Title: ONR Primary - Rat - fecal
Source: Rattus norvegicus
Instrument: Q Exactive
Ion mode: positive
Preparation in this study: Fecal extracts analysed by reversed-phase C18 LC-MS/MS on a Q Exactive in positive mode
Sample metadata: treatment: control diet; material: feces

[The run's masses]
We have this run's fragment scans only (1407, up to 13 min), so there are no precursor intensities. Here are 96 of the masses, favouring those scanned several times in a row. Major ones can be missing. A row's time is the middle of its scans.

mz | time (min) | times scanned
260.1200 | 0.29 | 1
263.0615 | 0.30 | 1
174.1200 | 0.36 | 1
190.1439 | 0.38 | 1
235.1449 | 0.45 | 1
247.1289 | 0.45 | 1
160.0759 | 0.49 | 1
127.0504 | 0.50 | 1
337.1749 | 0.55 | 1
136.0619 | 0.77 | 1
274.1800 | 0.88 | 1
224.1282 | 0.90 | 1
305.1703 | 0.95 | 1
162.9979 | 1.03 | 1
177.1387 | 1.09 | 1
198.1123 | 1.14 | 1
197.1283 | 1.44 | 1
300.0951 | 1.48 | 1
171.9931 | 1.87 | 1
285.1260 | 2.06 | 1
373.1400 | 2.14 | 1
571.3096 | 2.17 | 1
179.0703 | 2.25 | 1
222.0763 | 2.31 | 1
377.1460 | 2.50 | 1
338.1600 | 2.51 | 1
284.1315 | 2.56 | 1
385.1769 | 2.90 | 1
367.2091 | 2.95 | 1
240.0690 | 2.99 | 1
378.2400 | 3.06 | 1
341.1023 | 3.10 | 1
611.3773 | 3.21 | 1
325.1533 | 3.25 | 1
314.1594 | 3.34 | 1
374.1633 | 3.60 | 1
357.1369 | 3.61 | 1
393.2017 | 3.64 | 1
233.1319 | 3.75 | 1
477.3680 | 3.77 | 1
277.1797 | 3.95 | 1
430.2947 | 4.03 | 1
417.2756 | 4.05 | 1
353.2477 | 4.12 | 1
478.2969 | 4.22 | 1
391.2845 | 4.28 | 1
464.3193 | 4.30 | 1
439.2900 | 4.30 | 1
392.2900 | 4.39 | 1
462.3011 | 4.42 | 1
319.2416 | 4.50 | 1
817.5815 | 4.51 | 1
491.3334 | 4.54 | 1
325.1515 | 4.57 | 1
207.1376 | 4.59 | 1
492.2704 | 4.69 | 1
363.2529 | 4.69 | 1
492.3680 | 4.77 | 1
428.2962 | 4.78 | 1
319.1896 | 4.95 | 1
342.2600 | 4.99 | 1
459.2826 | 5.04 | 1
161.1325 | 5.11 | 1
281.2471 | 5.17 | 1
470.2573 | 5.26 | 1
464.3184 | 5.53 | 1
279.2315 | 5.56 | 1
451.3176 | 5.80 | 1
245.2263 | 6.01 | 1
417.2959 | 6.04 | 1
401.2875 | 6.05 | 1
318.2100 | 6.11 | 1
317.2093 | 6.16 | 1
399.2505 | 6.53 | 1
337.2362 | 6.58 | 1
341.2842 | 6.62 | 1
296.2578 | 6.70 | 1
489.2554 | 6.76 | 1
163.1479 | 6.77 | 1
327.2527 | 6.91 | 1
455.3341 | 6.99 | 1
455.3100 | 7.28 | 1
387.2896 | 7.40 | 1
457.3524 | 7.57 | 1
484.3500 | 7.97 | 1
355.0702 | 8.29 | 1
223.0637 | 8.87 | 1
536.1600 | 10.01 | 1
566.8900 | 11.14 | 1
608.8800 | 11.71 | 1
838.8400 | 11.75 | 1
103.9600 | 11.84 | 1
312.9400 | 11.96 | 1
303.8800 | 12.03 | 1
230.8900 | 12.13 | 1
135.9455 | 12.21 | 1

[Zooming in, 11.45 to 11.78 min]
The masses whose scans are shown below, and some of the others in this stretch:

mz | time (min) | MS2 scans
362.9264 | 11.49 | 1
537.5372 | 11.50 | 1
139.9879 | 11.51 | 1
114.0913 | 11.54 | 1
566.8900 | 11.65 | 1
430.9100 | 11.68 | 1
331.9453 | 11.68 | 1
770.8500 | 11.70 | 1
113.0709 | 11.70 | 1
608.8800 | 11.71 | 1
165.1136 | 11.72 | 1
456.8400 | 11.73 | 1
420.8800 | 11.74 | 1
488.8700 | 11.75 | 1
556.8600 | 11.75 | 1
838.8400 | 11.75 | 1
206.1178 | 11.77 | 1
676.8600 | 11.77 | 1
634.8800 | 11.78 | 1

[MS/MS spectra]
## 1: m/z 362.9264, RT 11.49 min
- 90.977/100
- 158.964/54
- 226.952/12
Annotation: Likely salt cluster ion. (p = 0.94)

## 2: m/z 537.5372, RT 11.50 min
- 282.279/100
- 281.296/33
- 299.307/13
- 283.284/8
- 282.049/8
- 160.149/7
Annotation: Tentatively N-[2-(hexadecanoylamino)ethyl]hexadecanamide, CCCCCCCCCCCCCCCC(=O)NCCNC(=O)CCCCCCCCCCCCCCC or a related isomer (C34H68N2O2, [M+H]+). (p = 0.68) Likely class: Fatty Acyls.

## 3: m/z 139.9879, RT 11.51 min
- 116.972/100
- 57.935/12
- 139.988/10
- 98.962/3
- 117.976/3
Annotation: Likely inorganic or metal-containing ion. (p = 0.80)

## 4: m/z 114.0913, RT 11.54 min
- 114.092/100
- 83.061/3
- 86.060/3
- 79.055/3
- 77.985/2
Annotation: Mass differences fit C2H4 to 86.060, H2O + NH3 to 79.055. Ion C6H12NO+, likely [M+H]+ of C6H11NO; structure open. (p = 0.91).
Structure candidates for C6H11NO [M+H]+, most likely first: 1-Ethyl-2-pyrrolidinone, CCN1CCCC1=O, p=28%; 2-ethenyl-2-methyl-1,3-oxazolidine, C=CC1(C)NCCO1, p=4%; ethyl N-methylprop-2-enimidate, C=CC(=NC)OCC, p=3%; other, p=65%

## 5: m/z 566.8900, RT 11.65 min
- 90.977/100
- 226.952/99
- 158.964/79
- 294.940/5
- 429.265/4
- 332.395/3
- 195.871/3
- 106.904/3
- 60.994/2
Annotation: Likely salt cluster ion. (p = 0.80)

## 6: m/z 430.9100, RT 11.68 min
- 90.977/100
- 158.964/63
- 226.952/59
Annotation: Likely salt cluster ion. (p = 0.80)

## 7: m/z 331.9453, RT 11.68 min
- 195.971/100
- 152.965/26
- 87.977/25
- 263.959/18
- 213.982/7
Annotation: Likely inorganic or metal-containing ion. (p = 0.80)

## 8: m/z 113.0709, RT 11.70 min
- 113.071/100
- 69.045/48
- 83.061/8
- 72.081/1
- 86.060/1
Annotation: Mass differences fit CH2O to 83.061. [M+H]+ of C5H8N2O; best candidate, uncertain: OCCn1ccnc1. (p = 0.58). Likely class: Azoles.
Structure candidates for C5H8N2O [M+H]+, most likely first: OCCn1ccnc1, p=58%; other, p=42%

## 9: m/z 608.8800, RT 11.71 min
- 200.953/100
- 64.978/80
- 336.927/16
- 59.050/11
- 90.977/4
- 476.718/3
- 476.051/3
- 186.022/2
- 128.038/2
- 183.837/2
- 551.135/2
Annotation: Likely inorganic or metal-containing ion. (p = 0.80)

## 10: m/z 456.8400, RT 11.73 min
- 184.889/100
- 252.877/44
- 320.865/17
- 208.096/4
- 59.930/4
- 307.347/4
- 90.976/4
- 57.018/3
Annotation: Likely inorganic or metal-containing ion. (p = 0.80)

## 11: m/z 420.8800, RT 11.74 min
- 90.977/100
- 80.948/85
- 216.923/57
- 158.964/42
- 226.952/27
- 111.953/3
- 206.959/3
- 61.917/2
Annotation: Likely inorganic or metal-containing ion. (p = 0.80)

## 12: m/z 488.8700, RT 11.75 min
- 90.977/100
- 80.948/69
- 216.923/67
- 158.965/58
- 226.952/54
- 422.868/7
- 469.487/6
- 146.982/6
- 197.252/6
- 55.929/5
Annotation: Likely inorganic or metal-containing ion. (p = 0.80)

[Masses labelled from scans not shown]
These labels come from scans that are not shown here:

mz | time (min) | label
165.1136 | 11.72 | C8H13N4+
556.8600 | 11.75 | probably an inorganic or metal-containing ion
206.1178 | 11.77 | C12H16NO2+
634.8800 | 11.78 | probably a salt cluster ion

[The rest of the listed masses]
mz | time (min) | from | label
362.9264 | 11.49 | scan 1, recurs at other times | probably a salt cluster ion (perhaps background, or a peak's tail)
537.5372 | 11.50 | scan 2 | tentatively N-[2-(hexadecanoylamino)ethyl]hexadecanamide or an isomer, C34H68N2O2 [M+H]+, usually a lab contaminant
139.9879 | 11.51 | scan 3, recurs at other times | probably an inorganic or metal-containing ion (perhaps background, or a peak's tail)
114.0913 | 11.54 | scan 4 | probably C6H11NO [M+H]+
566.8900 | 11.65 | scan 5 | probably a salt cluster ion
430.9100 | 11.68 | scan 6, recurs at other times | probably a salt cluster ion (perhaps background, or a peak's tail)
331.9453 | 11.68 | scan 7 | probably an inorganic or metal-containing ion
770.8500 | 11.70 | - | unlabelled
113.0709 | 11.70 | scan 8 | tentatively OCCn1ccnc1, C5H8N2O [M+H]+
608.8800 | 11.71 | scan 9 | probably an inorganic or metal-containing ion
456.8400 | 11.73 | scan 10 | probably an inorganic or metal-containing ion
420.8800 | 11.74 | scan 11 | probably an inorganic or metal-containing ion
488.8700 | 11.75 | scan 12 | probably an inorganic or metal-containing ion
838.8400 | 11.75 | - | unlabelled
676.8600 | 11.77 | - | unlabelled